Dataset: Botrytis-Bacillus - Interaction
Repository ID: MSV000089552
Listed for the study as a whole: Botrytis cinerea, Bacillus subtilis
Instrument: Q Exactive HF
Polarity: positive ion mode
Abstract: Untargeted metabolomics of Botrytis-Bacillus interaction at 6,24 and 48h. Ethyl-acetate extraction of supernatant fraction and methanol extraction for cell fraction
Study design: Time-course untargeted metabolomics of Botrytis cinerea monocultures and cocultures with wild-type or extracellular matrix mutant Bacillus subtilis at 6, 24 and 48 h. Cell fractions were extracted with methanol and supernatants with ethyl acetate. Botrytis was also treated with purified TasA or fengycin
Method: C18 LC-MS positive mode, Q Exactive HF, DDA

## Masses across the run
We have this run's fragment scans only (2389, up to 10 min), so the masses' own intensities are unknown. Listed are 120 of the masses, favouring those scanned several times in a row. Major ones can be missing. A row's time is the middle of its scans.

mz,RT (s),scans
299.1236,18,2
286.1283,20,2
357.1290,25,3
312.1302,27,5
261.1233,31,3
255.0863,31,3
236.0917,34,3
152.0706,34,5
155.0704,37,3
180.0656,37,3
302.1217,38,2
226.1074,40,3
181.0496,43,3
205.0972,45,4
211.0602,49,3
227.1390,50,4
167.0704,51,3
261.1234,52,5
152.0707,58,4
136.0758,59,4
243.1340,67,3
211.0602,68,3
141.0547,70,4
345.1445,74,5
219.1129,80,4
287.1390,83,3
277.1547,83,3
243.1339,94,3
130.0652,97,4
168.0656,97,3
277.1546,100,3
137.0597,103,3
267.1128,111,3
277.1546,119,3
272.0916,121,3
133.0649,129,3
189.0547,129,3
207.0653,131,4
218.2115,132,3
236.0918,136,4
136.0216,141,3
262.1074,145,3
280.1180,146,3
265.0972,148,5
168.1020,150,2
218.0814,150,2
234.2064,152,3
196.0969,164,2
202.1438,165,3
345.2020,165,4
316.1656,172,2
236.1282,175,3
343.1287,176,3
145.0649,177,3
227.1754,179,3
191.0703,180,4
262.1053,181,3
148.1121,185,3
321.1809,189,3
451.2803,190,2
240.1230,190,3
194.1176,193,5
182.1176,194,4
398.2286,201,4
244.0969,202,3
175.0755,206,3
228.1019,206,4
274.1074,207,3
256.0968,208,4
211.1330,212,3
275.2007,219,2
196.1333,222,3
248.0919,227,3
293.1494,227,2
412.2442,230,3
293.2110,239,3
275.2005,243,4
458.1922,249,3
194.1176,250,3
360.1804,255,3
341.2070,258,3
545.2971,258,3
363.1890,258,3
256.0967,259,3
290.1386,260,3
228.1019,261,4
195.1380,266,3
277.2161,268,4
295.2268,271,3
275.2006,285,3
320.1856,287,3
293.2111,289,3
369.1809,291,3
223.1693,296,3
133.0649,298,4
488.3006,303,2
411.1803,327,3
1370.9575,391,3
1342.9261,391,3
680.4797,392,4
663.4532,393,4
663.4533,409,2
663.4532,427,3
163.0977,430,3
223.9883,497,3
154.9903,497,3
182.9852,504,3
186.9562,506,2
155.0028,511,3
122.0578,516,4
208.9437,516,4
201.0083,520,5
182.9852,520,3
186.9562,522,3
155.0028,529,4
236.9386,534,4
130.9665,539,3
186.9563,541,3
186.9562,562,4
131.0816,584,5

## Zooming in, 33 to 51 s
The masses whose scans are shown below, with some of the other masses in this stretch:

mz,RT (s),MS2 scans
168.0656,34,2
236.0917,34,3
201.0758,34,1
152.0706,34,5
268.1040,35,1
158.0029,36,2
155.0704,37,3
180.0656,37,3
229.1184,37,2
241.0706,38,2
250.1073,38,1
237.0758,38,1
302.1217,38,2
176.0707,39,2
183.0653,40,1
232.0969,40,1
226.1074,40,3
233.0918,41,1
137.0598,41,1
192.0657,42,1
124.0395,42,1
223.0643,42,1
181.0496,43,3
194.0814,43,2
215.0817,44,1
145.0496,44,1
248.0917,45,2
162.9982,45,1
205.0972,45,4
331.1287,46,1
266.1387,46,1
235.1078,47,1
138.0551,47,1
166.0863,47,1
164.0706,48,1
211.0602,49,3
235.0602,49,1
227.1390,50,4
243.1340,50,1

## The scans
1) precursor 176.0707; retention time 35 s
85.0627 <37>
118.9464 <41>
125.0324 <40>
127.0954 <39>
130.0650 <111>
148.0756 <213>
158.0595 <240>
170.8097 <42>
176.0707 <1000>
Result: Ion C10H10NO2+, likely [M+H]+ of C10H9NO2; structure open. A better scan would help confirm this. Confidence 0.73.
Annotated peaks: 176.0707: C10H10NO2+ (precursor); 158.0595: C10H8NO+ (loss of H2O); 148.0756: C9H10NO+ (loss of CO); 130.0650: C9H8N+ (loss of CH2O2)

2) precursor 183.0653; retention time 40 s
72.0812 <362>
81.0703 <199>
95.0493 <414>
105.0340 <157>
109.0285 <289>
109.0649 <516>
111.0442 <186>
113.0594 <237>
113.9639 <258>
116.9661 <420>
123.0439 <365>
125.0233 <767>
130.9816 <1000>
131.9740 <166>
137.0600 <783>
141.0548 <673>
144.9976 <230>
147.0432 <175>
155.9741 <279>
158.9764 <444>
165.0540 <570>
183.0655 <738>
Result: Ion C9H11O4+, likely [M+H]+ of C9H10O4; structure open. Confidence 0.82.
Annotated peaks: 183.0655: C9H11O4+ (precursor); 141.0548: C7H9O3+ (loss of C2H2O); 137.0600: C8H9O2+ (loss of CH2O2); 125.0233: C6H5O3+ (loss of C3H6O); 123.0439: C7H7O2+ (loss of C2H4O2); 113.0594: C6H9O2+ (loss of C3H2O2); 111.0442: C6H7O2+ (loss of C3H4O2); 109.0649: C7H9O+ (loss of C2H2O3); 109.0285: C6H5O2+ (loss of C3H6O2); 105.0340: C7H5O+ (loss of C2H6O3); 95.0493: C6H7O+ (loss of C3H4O3); 81.0703: C6H9+

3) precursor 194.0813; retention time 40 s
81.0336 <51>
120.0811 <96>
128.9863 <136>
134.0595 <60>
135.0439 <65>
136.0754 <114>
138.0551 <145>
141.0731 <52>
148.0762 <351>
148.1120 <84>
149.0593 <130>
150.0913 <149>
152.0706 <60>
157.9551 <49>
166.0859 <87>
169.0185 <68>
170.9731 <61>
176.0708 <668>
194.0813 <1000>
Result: The ion is C10H12NO3+. Confidence 0.99.
Annotated peaks: 194.0813: C10H12NO3+ (precursor); 176.0708: C10H10NO2+ (loss of H2O); 166.0859: C9H12NO2+ (loss of CO); 152.0706: C8H10NO2+ (loss of C2H2O); 150.0913: C9H12NO+ (loss of CO2); 149.0593: C9H9O2+ (loss of CH3NO); 148.0762: C9H10NO+ (loss of CH2O2); 138.0551: C7H8NO2+ (loss of C3H4O); 136.0754: C8H10NO+ (loss of C2H2O2); 135.0439: C8H7O2+ (loss of C2H5NO); 134.0595: C8H8NO+ (loss of C2H4O2); 120.0811: C8H10N+ (loss of C2H2O3); 81.0336: C5H5O+

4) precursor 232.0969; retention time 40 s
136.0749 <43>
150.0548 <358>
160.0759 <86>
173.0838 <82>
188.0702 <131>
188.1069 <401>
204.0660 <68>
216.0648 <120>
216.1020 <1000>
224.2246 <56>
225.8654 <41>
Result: Ion formula probably C13H14NO3+.

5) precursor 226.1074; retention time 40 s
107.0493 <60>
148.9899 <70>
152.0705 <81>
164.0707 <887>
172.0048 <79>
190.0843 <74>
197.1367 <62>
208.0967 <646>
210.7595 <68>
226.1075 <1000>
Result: Ion C11H16NO4+, likely [M+H]+ of C11H15NO4; structure open. Confidence 0.94.
Annotated peaks: 226.1075: C11H16NO4+ (precursor); 208.0967: C11H14NO3+ (loss of H2O); 164.0707: C9H10NO2+ (loss of C2H6O2); 152.0705: C8H10NO2+ (loss of C3H6O2); 107.0493: C7H7O+

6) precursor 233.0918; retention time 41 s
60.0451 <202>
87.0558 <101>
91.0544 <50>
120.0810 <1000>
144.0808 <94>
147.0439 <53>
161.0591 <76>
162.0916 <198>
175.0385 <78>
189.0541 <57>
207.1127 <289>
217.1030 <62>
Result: Ion formula probably C12H13N2O3+. Confidence 0.51.
Annotated peaks: 189.0541: C11H9O3+ (loss of CH4N2); 175.0385: C10H7O3+ (loss of C2H6N2); 162.0916: C10H12NO+ (loss of C2HNO2); 161.0591: C10H9O2+ (loss of C2H4N2O); 147.0439: C9H7O2+ (loss of C3H6N2O); 144.0808: C10H10N+ (loss of C2H3NO3); 120.0810: C8H10N+; 91.0544: C7H7+; 87.0558: C3H7N2O+; 60.0451: C2H6NO+

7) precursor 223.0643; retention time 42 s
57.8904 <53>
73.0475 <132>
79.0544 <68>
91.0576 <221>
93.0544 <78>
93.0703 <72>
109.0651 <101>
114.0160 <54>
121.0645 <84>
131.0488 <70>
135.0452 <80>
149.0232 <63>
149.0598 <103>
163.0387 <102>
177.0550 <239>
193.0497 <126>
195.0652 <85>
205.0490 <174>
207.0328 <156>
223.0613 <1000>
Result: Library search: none. No confident formula. Low-mass fragments fit 109.0651 C7H9O+, 93.0703 C7H9+, 93.0544 C3H9O3+, 79.0544 C6H7+.

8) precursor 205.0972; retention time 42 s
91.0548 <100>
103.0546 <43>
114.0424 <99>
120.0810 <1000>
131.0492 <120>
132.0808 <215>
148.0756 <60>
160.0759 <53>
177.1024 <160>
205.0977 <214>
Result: The ion is C11H13N2O2+. Confidence 1.00. Likely class: Carboxylic acids and derivatives.
Annotated peaks: 205.0977: C11H13N2O2+ (precursor); 177.1024: C10H13N2O+ (loss of CO); 160.0759: C10H10NO+ (loss of CH3NO); 148.0756: C9H10NO+ (loss of C2H3NO); 132.0808: C9H10N+ (loss of C2H3NO2); 131.0492: C9H7O+ (loss of C2H6N2O); 120.0810: C8H10N+ (loss of C3H3NO2); 103.0546: C8H7+; 91.0548: C7H7+

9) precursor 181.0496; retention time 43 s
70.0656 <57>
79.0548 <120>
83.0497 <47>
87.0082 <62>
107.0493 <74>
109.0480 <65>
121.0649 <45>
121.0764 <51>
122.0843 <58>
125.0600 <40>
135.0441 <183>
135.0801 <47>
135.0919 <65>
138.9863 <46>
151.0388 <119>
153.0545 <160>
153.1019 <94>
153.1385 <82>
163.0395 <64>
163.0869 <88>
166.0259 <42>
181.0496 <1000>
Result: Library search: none. No confident formula. Mass differences fit CO to 153.0545, CH2O to 151.0388, CH2O2 to 135.0441, C2H2O3 to 107.0493. Low-mass fragments fit 153.0545 C8H9O3+, 151.0388 C8H7O3+, 125.0600 C7H9O2+, 121.0649 C8H9O+, 107.0493 C7H7O+, 87.0082 C3H3O3+, 83.0497 C5H7O+, 79.0548 C6H7+.

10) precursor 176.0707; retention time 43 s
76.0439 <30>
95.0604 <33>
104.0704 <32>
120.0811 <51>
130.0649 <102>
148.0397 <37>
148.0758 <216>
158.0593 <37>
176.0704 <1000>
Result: The ion is C10H10NO2+. Confidence 1.00.
Annotated peaks: 176.0704: C10H10NO2+ (precursor); 148.0758: C9H10NO+ (loss of CO); 148.0397: C8H6NO2+ (loss of C2H4); 130.0649: C9H8N+ (loss of CH2O2); 120.0811: C8H10N+ (loss of C2O2)

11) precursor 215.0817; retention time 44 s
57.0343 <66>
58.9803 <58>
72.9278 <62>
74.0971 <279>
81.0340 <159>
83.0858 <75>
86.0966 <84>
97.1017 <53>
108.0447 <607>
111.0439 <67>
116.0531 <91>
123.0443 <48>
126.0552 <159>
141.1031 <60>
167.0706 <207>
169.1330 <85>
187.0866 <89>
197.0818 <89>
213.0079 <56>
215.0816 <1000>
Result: Ion formula probably C12H11N2O2+. Confidence 0.52.
Annotated peaks: 215.0816: C12H11N2O2+ (precursor); 187.0866: C11H11N2O+ (loss of CO); 126.0552: C6H8NO2+ (loss of C6H3N); 123.0443: C7H7O2+ (loss of C5H4N2); 111.0439: C6H7O2+; 108.0447: C6H6NO+; 81.0340: C5H5O+; 57.0343: C3H5O+

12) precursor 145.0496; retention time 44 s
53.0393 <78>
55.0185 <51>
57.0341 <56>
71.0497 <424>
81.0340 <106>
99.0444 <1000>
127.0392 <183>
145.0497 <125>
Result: The ion is C6H9O4+. Possibly formed in the source. Confidence 1.00.
Annotated peaks: 145.0497: C6H9O4+ (precursor); 127.0392: C6H7O3+ (loss of H2O); 99.0444: C5H7O2+ (loss of CH2O2); 81.0340: C5H5O+ (loss of CH2O2 + H2O); 71.0497: C4H7O+ (loss of C2H2O3); 57.0341: C3H5O+ (loss of C3H4O3); 55.0185: C3H3O+ (loss of C3H6O3); 53.0393: C4H5+ (loss of C2H4O4)

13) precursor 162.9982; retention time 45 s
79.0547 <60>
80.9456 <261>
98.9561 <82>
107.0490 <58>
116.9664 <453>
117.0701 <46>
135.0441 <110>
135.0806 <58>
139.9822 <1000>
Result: Reads as inorganic or metal-containing ion. A better scan would help confirm this. Confidence 0.78.

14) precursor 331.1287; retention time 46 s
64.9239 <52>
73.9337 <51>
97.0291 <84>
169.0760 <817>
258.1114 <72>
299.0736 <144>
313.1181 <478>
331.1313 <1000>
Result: Ion C17H19N2O5+; neutral C17H18N2O5, RDBE 10; structure open.
Annotated peaks: 331.1313: C17H19N2O5+ (precursor); 313.1181: C17H17N2O4+ (loss of H2O); 169.0760: C11H9N2+; 97.0291: C5H5O2+

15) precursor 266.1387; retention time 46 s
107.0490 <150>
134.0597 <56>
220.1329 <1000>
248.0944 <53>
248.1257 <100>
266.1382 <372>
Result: The ion is C14H20NO4+. Confidence 0.99. Likely class: Carboxylic acids and derivatives.
Annotated peaks: 266.1382: C14H20NO4+ (precursor); 220.1329: C13H18NO2+ (loss of CH2O2); 134.0597: C8H8NO+; 107.0490: C7H7O+

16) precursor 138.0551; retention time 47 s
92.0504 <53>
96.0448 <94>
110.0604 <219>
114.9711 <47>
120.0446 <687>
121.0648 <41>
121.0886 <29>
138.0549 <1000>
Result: The ion is C7H8NO2+. Confidence 1.00.
Annotated peaks: 138.0549: C7H8NO2+ (precursor); 120.0446: C7H6NO+ (loss of H2O); 110.0604: C6H8NO+ (loss of CO); 96.0448: C5H6NO+ (loss of C2H2O); 92.0504: C6H6N+ (loss of CH2O2)

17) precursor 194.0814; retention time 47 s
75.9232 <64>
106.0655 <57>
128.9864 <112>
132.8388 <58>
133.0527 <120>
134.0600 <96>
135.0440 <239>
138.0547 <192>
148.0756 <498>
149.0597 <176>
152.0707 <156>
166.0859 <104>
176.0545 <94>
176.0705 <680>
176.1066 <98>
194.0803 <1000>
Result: The ion is C10H12NO3+. Confidence 0.99.
Annotated peaks: 194.0803: C10H12NO3+ (precursor); 176.0705: C10H10NO2+ (loss of H2O); 166.0859: C9H12NO2+ (loss of CO); 152.0707: C8H10NO2+ (loss of C2H2O); 149.0597: C9H9O2+ (loss of CH3NO); 148.0756: C9H10NO+ (loss of CH2O2); 138.0547: C7H8NO2+ (loss of C3H4O); 135.0440: C8H7O2+ (loss of C2H5NO); 134.0600: C8H8NO+ (loss of C2H4O2); 133.0527: C8H7NO+•; 106.0655: C7H8N+ (loss of C3H4O3)

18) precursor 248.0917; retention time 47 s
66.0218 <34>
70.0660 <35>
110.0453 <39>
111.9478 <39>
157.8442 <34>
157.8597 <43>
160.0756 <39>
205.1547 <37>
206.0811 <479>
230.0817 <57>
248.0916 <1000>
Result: Ion C13H14NO4+, likely [M+H]+ of C13H13NO4; structure open. Confidence 0.83.
Chance of each structure for C13H13NO4 [M+H]+: 1-(4-acetylphenyl)-5-oxopyrrolidine-3-carboxylic acid, CC(=O)c1ccc(N2CC(C(=O)O)CC2=O)cc1, p=0.42; Cc1cc2c(c3c1NC(=O)CC3)OC(C(=O)O)C2, p=0.12; something else, p=0.46
Annotated peaks: 248.0916: C13H14NO4+ (precursor); 230.0817: C13H12NO3+ (loss of H2O); 206.0811: C11H12NO3+ (loss of C2H2O); 160.0756: C10H10NO+ (loss of C3H4O3); 110.0453: C2H8NO4+; 70.0660: C4H8N+

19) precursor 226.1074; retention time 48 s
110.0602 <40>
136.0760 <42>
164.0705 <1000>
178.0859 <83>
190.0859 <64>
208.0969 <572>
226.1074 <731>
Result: Ion C11H16NO4+, likely [M+H]+ of C11H15NO4; structure open. Confidence 0.97.
Annotated peaks: 226.1074: C11H16NO4+ (precursor); 208.0969: C11H14NO3+ (loss of H2O); 190.0859: C11H12NO2+ (loss of 2 H2O); 178.0859: C10H12NO2+ (loss of CH4O2); 164.0705: C9H10NO2+ (loss of C2H6O2); 136.0760: C8H10NO+ (loss of C3H6O3); 110.0602: C6H8NO+

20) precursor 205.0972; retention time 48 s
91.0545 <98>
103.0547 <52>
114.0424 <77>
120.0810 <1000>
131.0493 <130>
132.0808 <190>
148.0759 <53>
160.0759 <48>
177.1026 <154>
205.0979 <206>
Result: The ion is C11H13N2O2+. Confidence 1.00. Likely class: Carboxylic acids and derivatives.
Annotated peaks: 205.0979: C11H13N2O2+ (precursor); 177.1026: C10H13N2O+ (loss of CO); 160.0759: C10H10NO+ (loss of CH3NO); 148.0759: C9H10NO+ (loss of C2H3NO); 132.0808: C9H10N+ (loss of C2H3NO2); 131.0493: C9H7O+ (loss of C2H6N2O); 120.0810: C8H10N+ (loss of C3H3NO2); 103.0547: C8H7+; 91.0545: C7H7+

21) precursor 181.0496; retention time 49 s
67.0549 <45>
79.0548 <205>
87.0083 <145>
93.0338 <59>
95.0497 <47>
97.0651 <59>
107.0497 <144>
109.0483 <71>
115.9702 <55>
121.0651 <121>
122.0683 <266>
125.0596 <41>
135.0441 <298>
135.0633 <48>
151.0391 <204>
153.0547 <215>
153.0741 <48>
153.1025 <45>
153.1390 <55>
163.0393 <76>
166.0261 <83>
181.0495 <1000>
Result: The ion is C9H9O4+. Confidence 0.99.
Annotated peaks: 181.0495: C9H9O4+ (precursor); 166.0261: C8H6O4+•; 163.0393: C9H7O3+ (loss of H2O); 153.0547: C8H9O3+ (loss of CO); 151.0391: C8H7O3+ (loss of CH2O); 135.0441: C8H7O2+ (loss of CH2O2); 125.0596: C7H9O2+ (loss of C2O2); 107.0497: C7H7O+ (loss of C2H2O3); 97.0651: C6H9O+ (loss of C3O3); 95.0497: C6H7O+ (loss of C3H2O3); 93.0338: C6H5O+ (loss of C3H4O3); 87.0083: C3H3O3+ (loss of C6H6O); 79.0548: C6H7+; 67.0549: C5H7+

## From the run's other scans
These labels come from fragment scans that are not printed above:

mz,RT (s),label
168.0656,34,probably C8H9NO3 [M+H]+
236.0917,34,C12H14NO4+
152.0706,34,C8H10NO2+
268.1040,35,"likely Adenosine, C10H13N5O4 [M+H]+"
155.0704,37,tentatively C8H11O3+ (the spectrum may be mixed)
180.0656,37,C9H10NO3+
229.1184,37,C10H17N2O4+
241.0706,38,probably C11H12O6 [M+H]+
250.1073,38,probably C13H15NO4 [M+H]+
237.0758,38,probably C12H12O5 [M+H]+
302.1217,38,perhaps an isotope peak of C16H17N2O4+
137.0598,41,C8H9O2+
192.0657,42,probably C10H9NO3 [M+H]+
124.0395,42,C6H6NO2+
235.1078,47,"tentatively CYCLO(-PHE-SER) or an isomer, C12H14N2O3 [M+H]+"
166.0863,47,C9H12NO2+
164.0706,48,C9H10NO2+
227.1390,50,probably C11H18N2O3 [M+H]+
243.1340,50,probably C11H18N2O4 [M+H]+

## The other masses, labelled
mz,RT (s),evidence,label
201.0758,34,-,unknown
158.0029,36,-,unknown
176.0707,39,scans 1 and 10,probably C10H9NO2 [M+H]+
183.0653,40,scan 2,probably C9H10O4 [M+H]+
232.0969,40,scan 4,tentatively C13H14NO3+
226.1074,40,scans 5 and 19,probably C11H15NO4 [M+H]+
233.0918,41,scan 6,tentatively C12H13N2O3+
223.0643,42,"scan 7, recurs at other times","unknown (perhaps background, or a peak's tail)"
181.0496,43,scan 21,C9H9O4+
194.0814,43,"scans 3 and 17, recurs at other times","C10H12NO3+ (perhaps background, or a peak's tail)"
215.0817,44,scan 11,tentatively C12H11N2O2+
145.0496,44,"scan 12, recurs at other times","C6H9O4+ (perhaps background, or a peak's tail)"
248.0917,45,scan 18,probably C13H13NO4 [M+H]+
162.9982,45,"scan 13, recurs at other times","probably an inorganic or metal-containing ion (perhaps background, or a peak's tail)"
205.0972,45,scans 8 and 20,C11H13N2O2+
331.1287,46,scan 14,C17H19N2O5+
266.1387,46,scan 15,C14H20NO4+
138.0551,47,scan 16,C7H8NO2+
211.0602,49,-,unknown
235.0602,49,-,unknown